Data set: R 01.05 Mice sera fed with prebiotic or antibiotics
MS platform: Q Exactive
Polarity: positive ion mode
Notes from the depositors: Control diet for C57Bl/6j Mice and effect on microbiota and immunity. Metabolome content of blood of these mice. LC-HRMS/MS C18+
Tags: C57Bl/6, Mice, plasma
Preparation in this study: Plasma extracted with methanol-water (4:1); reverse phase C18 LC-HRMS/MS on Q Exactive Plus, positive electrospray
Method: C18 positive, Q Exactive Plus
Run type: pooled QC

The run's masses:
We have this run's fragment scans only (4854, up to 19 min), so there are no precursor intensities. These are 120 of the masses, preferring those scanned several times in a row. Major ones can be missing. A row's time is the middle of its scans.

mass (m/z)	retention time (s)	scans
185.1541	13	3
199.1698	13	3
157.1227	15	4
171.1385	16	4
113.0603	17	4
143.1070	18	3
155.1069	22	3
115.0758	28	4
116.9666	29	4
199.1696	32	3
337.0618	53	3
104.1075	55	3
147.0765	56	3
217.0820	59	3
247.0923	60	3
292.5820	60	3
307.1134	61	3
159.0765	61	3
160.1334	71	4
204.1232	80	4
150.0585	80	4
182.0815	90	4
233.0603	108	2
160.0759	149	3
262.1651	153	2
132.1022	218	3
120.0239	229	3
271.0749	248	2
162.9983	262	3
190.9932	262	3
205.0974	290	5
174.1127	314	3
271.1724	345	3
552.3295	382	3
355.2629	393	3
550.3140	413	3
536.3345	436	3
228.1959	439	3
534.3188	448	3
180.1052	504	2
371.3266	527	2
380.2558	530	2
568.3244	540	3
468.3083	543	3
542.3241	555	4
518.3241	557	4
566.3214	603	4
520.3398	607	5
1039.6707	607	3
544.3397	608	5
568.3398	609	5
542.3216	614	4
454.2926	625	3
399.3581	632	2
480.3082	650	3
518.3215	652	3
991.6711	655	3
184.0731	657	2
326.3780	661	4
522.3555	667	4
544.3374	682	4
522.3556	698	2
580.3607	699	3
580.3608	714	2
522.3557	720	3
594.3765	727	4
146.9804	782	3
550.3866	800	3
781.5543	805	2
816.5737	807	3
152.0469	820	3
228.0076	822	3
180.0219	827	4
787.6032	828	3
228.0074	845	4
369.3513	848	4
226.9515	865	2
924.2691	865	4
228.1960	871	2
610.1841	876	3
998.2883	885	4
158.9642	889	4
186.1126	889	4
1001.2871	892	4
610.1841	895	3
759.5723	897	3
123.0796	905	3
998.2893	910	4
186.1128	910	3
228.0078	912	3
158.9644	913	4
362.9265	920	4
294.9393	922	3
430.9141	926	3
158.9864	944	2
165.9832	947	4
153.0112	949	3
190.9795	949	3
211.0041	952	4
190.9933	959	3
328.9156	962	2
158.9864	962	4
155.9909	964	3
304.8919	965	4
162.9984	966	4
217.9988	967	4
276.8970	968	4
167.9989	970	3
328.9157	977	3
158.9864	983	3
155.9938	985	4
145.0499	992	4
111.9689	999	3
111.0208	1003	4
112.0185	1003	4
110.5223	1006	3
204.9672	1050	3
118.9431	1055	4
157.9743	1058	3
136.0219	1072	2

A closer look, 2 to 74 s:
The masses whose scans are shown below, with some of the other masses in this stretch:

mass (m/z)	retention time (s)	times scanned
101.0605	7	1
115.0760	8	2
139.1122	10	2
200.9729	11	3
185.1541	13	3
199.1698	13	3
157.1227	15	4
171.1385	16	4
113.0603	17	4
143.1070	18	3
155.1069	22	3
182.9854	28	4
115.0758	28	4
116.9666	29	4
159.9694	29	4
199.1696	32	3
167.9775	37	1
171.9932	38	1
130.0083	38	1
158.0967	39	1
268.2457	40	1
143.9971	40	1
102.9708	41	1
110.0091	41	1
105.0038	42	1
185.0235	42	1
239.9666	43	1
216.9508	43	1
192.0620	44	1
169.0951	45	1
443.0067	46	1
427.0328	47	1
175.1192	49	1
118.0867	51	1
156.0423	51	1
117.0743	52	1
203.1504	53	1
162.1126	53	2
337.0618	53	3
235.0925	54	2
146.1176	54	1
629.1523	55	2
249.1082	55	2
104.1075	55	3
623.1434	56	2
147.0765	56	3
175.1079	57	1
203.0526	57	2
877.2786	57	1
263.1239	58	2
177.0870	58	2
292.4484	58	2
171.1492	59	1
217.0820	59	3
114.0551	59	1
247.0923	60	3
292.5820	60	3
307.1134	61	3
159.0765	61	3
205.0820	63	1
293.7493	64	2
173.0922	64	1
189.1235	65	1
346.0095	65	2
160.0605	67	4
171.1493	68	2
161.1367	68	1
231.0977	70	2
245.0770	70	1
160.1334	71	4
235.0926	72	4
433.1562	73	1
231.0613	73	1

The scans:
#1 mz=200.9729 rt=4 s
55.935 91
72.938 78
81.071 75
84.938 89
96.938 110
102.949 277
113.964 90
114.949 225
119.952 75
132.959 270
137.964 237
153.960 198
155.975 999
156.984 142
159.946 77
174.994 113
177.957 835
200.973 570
Likely inorganic or metal-containing ion. Confidence 0.80.

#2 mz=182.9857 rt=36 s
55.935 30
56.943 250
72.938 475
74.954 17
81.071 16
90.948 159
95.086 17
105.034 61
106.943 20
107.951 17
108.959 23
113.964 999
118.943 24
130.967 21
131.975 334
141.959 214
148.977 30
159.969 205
Likely inorganic or metal-containing ion. Confidence 0.80.

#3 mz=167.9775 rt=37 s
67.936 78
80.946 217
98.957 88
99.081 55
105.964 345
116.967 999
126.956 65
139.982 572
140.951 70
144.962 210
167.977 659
Likely inorganic or metal-containing ion. Confidence 0.80.

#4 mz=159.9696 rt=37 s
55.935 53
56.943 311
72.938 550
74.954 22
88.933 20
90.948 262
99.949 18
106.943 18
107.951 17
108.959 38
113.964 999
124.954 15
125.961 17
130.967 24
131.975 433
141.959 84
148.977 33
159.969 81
Likely inorganic or metal-containing ion. Confidence 0.80.

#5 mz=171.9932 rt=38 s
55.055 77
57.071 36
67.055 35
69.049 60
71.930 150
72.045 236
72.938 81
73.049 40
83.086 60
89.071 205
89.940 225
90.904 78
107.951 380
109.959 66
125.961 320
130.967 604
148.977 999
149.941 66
Likely inorganic or metal-containing ion. Confidence 0.80.

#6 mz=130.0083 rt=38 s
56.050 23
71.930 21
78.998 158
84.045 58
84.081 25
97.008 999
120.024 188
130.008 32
Probably not a sample metabolite as such: aluminium adduct ion, AlC3H5NO3+. Confidence 0.52.

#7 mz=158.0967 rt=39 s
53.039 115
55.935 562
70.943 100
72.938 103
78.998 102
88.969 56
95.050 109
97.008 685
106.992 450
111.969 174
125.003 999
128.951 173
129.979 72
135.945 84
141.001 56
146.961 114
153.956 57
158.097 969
No confident formula. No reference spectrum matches.

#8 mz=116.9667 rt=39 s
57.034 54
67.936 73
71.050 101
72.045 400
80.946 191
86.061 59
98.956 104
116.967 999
Losses from the precursor: H2O to 98.956, 2 H2O to 80.946. No confident formula. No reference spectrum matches.

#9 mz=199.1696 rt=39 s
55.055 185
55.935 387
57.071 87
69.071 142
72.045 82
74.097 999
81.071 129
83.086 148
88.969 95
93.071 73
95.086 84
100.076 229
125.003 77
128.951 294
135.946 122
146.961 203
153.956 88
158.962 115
Ion C12H23O2+, likely [M+H]+ of C12H22O2; structure open. Much of the strong signal is not assigned to this ion.

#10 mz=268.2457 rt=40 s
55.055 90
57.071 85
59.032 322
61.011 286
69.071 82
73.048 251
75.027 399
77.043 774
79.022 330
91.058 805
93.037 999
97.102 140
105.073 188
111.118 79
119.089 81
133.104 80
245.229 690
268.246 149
No confident formula. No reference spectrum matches.

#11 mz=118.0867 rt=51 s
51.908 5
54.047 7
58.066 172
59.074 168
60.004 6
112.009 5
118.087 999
Best ion formula, uncertain: C5H12NO2+. Confidence 0.84. Likely class: Carboxylic acids and derivatives. May be an in-source fragment.
Peaks:
  118.087 precursor
  58.066 C3H8N+

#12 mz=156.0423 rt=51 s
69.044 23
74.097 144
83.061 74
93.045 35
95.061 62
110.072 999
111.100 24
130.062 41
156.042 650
Best ion formula, uncertain: C5H11KNO2+. Another ion of the same compound would help confirm this. Much of the strong signal is not assigned to this ion.

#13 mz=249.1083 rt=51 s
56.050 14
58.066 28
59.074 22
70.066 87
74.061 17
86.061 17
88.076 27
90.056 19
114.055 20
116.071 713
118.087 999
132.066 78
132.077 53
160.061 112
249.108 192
Tentatively 2-[2-[bis(carboxymethyl)amino]ethyl-methylamino]acetic acid, CN(CCN(CC(=O)O)CC(=O)O)CC(=O)O (C9H16N2O6, [M+H]+). Confidence 0.62.
Peaks:
  249.108 precursor
  160.061 C6H10NO4+
  132.066 C5H10NO3+
  118.087 C5H12NO2+
  116.071 C5H10NO2+
  70.066 C4H8N+
Chance of each structure for C9H16N2O6 [M+H]+:
  2-[2-[bis(carboxymethyl)amino]ethyl-methylamino]acetic acid, CN(CCN(CC(=O)O)CC(=O)O)CC(=O)O, p=0.62
  CC(NCCN(CC(=O)O)CC(=O)O)C(=O)O (in silico), p=0.03
  something else, p=0.35

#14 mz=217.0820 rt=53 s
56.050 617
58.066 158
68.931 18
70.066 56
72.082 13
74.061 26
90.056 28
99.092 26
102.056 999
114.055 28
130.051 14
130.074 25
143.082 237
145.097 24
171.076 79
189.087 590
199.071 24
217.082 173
Ion C8H13N2O5+, likely [M+H]+ of C8H12N2O5; structure open. Confidence 0.81. Likely class: Carboxylic acids and derivatives.
Peaks:
  217.082 precursor
  189.087 C7H13N2O4+
  171.076 C7H11N2O3+
  143.082 C6H11N2O2+
  102.056 C4H8NO2+
  70.066 C4H8N+
  58.066 C3H8N+
  56.050 C3H6N+
Chance of each structure:
  2-[4-(carboxymethyl)-3-oxopiperazin-1-yl]acetic acid, O=C(O)CN1CCN(CC(=O)O)C(=O)C1 as [M+H]+, p=0.29
  Ethylenediaminetriacetic acid, O=C(O)CNCCN(CC(=O)O)CC(=O)O as [M+H-H2O]+, p=0.18
  something else, p=0.53

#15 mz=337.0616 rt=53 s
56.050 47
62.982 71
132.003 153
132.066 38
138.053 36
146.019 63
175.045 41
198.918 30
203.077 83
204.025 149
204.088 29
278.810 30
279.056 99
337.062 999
No confident formula. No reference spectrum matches.

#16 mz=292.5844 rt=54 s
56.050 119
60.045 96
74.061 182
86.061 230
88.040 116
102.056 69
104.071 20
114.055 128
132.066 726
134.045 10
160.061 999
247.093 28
No confident formula. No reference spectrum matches.

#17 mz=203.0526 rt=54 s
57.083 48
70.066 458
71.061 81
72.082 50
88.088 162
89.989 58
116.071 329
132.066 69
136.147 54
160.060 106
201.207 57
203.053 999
No confident formula. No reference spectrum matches.

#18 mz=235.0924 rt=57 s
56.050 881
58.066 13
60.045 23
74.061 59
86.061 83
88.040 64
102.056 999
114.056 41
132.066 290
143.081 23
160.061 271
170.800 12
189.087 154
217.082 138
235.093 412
[M+H]+ of C8H14N2O6, probably Ethylenediaminetriacetic acid, O=C(O)CNCCN(CC(=O)O)CC(=O)O. Confidence 0.71. Likely class: Carboxylic acids and derivatives.
Peaks:
  235.093 precursor
  217.082 C8H13N2O5+
  160.061 C6H10NO4+ (*CCN(CC(=O)O)CC(=O)O)
  132.066 C5H10NO3+
  114.056 C5H8NO2+
  102.056 C4H8NO2+ (*CCNCC(=O)O)
  88.040 C3H6NO2+
  86.061 C4H8NO+
  74.061 C3H8NO+
  56.050 C3H6N+
Chance of each structure for C8H14N2O6 [M+H]+:
  Ethylenediaminetriacetic acid, O=C(O)CNCCN(CC(=O)O)CC(=O)O, p=0.71
  something else, p=0.29

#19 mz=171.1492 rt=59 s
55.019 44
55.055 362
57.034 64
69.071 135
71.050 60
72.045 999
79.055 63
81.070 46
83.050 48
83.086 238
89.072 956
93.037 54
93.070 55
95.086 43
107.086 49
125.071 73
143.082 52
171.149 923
Tentatively 3-Cyclohexyl-1,1-dimethylurea, CN(C)C(=O)NC1CCCCC1 (C9H18N2O, [M+H]+). Confidence 0.53.
Peaks:
  171.149 precursor
  107.086 C8H11+
  95.086 C7H11+
  93.070 C7H9+
  89.072 C3H9N2O+
  83.086 C6H11+
  83.050 C5H7O+
  81.070 C6H9+
  79.055 C6H7+
  72.045 C3H6NO+
  71.050 C4H7O+
  69.071 C5H9+
  57.034 C3H5O+
  55.055 C4H7+
  55.019 C3H3O+
Chance of each structure for C9H18N2O [M+H]+:
  3-Cyclohexyl-1,1-dimethylurea, CN(C)C(=O)NC1CCCCC1, p=0.53
  something else, p=0.47

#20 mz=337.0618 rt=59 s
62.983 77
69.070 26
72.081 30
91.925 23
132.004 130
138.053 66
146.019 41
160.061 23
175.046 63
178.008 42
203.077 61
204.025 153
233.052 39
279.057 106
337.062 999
Ranked ion formulas (unconfirmed): C16H14N2NaO3S+ 0.14. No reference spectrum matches.

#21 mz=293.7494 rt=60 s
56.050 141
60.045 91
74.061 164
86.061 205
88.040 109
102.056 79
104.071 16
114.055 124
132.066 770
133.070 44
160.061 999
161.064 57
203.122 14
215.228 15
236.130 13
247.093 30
No confident formula. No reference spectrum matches.

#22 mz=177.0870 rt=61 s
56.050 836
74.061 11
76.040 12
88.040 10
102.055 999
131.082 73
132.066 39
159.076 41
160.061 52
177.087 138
[M+H]+ of C6H12N2O4, probably Ethylenediaminediacetic acid, O=C(O)CNCCNCC(=O)O. Confidence 0.72.
Peaks:
  177.087 precursor
  160.061 C6H10NO4+
  159.076 C6H11N2O3+
  131.082 C5H11N2O2+
  102.055 C4H8NO2+ (*CCNCC(=O)O)
  56.050 C3H6N+
Chance of each structure for C6H12N2O4 [M+H]+:
  Ethylenediaminediacetic acid, O=C(O)CNCCNCC(=O)O, p=0.72
  2-[2-aminoethyl(carboxymethyl)amino]acetic acid, NCCN(CC(=O)O)CC(=O)O, p=0.11
  something else, p=0.17

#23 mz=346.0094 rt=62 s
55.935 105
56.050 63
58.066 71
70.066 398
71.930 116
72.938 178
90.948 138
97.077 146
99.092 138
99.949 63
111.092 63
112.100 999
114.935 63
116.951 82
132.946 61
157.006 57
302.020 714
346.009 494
Probably not a sample metabolite as such: iron adduct ion, FeC10H14N2O8+. Confidence 0.67.

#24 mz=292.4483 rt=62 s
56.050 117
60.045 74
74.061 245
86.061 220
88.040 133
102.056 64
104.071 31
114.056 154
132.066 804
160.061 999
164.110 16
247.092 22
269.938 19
No confident formula. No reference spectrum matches.

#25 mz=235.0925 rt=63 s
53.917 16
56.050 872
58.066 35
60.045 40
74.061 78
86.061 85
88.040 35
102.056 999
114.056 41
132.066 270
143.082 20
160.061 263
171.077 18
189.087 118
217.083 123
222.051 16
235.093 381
[M+H]+ of C8H14N2O6, probably Ethylenediaminetriacetic acid, O=C(O)CNCCN(CC(=O)O)CC(=O)O. Confidence 0.71. Likely class: Carboxylic acids and derivatives.
Peaks:
  235.093 precursor
  217.083 C8H13N2O5+
  189.087 C7H13N2O4+
  160.061 C6H10NO4+ (*CCN(CC(=O)O)CC(=O)O)
  132.066 C5H10NO3+
  114.056 C5H8NO2+
  102.056 C4H8NO2+ (*CCNCC(=O)O)
  86.061 C4H8NO+
  74.061 C3H8NO+
  56.050 C3H6N+
Chance of each structure for C8H14N2O6 [M+H]+:
  Ethylenediaminetriacetic acid, O=C(O)CNCCN(CC(=O)O)CC(=O)O, p=0.71
  something else, p=0.29

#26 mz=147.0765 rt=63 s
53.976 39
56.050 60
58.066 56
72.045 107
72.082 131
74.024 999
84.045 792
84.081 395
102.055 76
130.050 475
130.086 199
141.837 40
[M+H]+ of C5H10N2O3, probably Glutamine, NC(=O)CCC(N)C(=O)O. Confidence 0.85.
Peaks:
  130.050 C5H8NO3+
  102.055 C4H8NO2+
  84.045 C4H6NO+
  74.024 C2H4NO2+
  72.082 C4H10N+
  72.045 C3H6NO+
  58.066 C3H8N+
  56.050 C3H6N+
Chance of each structure for C5H10N2O3 [M+H]+:
  Glutamine, NC(=O)CCC(N)C(=O)O, p=0.85
  something else, p=0.15

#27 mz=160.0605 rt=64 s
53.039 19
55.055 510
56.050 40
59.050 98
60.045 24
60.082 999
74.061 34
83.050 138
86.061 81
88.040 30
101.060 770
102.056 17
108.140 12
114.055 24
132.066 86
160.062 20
Best ion formula, uncertain: C6H10NO4+. Confidence 0.85.
Peaks:
  160.062 precursor
  132.066 C5H10NO3+
  101.060 C5H9O2+
  86.061 C4H8NO+
  83.050 C5H7O+
  60.082 C3H10N+
  59.050 C3H7O+
  56.050 C3H6N+
  55.055 C4H7+

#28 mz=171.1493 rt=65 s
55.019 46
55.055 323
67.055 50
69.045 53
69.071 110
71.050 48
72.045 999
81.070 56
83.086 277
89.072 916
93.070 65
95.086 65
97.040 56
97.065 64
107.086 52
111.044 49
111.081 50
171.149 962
Ion C9H19N2O+, likely [M+H]+ of C9H18N2O; structure open. Confidence 0.90.
Peaks:
  171.149 precursor
  111.081 C7H11O+
  107.086 C8H11+
  97.065 C6H9O+
  95.086 C7H11+
  93.070 C7H9+
  89.072 C3H9N2O+
  83.086 C6H11+
  81.070 C6H9+
  72.045 C3H6NO+
  71.050 C4H7O+
  69.071 C5H9+
  69.045 C3H5N2+
  67.055 C5H7+
  55.055 C4H7+
  55.019 C3H3O+
Chance of each structure for C9H18N2O [M+H]+:
  3-Cyclohexyl-1,1-dimethylurea, CN(C)C(=O)NC1CCCCC1, p=0.37
  something else, p=0.63

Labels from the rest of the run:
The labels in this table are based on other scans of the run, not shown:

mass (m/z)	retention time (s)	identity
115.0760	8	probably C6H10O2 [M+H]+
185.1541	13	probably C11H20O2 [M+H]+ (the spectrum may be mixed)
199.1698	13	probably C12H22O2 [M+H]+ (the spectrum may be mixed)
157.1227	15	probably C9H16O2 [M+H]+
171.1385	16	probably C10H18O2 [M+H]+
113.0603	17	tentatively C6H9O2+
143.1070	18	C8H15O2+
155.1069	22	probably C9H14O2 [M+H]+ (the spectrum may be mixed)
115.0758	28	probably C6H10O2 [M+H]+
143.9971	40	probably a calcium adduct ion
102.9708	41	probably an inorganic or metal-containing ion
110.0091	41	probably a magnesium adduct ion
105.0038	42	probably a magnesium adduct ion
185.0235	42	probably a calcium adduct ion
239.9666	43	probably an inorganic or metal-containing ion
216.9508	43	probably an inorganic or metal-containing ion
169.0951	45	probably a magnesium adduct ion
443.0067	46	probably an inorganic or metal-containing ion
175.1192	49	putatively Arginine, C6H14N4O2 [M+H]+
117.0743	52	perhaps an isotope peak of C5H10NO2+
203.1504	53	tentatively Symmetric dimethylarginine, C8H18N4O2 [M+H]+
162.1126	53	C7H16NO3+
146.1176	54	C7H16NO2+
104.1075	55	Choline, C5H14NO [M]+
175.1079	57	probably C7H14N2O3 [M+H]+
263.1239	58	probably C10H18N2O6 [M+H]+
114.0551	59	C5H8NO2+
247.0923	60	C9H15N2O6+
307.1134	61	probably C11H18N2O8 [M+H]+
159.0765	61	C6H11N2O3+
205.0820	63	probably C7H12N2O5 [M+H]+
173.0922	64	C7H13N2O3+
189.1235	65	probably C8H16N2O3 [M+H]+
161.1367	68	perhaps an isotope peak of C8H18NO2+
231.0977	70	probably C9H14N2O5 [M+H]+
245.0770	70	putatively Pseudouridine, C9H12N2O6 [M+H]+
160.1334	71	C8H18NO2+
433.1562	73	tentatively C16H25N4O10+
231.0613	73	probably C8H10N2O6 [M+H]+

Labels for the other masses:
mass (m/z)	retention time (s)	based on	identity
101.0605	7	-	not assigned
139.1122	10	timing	probably [M+H-H2O]+ of the molecule that gives 157.1227 (C9H16O2)
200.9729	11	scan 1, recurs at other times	probably an inorganic or metal-containing ion (perhaps background, or a peak's tail)
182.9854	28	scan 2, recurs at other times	probably an inorganic or metal-containing ion (perhaps background, or a peak's tail)
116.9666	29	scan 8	not assigned
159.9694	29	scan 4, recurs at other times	probably an inorganic or metal-containing ion (perhaps background, or a peak's tail)
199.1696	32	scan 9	probably C12H22O2 [M+H]+ (the spectrum may be mixed)
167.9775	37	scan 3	probably an inorganic or metal-containing ion
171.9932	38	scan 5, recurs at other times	probably an inorganic or metal-containing ion (perhaps background, or a peak's tail)
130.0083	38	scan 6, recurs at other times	probably an aluminium adduct ion (perhaps background, or a peak's tail)
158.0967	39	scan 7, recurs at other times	not assigned (perhaps background, or a peak's tail)
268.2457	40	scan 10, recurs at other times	not assigned (perhaps background, or a peak's tail)
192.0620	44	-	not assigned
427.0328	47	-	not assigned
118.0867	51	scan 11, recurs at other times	tentatively C5H12NO2+ (perhaps background, or a peak's tail)
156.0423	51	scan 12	tentatively C5H11KNO2+ (the spectrum may be mixed)
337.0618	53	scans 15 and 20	not assigned
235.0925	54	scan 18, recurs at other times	likely Ethylenediaminetriacetic acid, C8H14N2O6 [M+H]+ (perhaps background, or a peak's tail)
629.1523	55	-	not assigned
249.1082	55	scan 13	tentatively 2-[2-[bis(carboxymethyl)amino]ethyl-methylamino]acetic acid, C9H16N2O6 [M+H]+, usually a lab contaminant
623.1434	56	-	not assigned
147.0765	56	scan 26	likely Glutamine, C5H10N2O3 [M+H]+
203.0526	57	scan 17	not assigned
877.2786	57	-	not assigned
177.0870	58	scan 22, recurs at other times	likely Ethylenediaminediacetic acid, C6H12N2O4 [M+H]+ (perhaps background, or a peak's tail)
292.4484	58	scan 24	not assigned
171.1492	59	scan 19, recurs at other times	tentatively 3-Cyclohexyl-1,1-dimethylurea, C9H18N2O [M+H]+ (perhaps background, or a peak's tail)
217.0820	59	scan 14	probably C8H12N2O5 [M+H]+
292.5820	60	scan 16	not assigned
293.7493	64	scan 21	not assigned
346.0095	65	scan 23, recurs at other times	probably an iron adduct ion (perhaps background, or a peak's tail)
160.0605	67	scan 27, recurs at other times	tentatively C6H10NO4+ (perhaps background, or a peak's tail)
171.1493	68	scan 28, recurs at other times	probably C9H18N2O [M+H]+ (perhaps background, or a peak's tail)
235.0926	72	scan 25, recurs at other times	likely Ethylenediaminetriacetic acid, C8H14N2O6 [M+H]+ (perhaps background, or a peak's tail)

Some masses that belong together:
- At 15 s, 2 masses probably come from one molecule, C9H16O2: 157.1227 [M+H]+ and 139.1122 [M+H-H2O]+.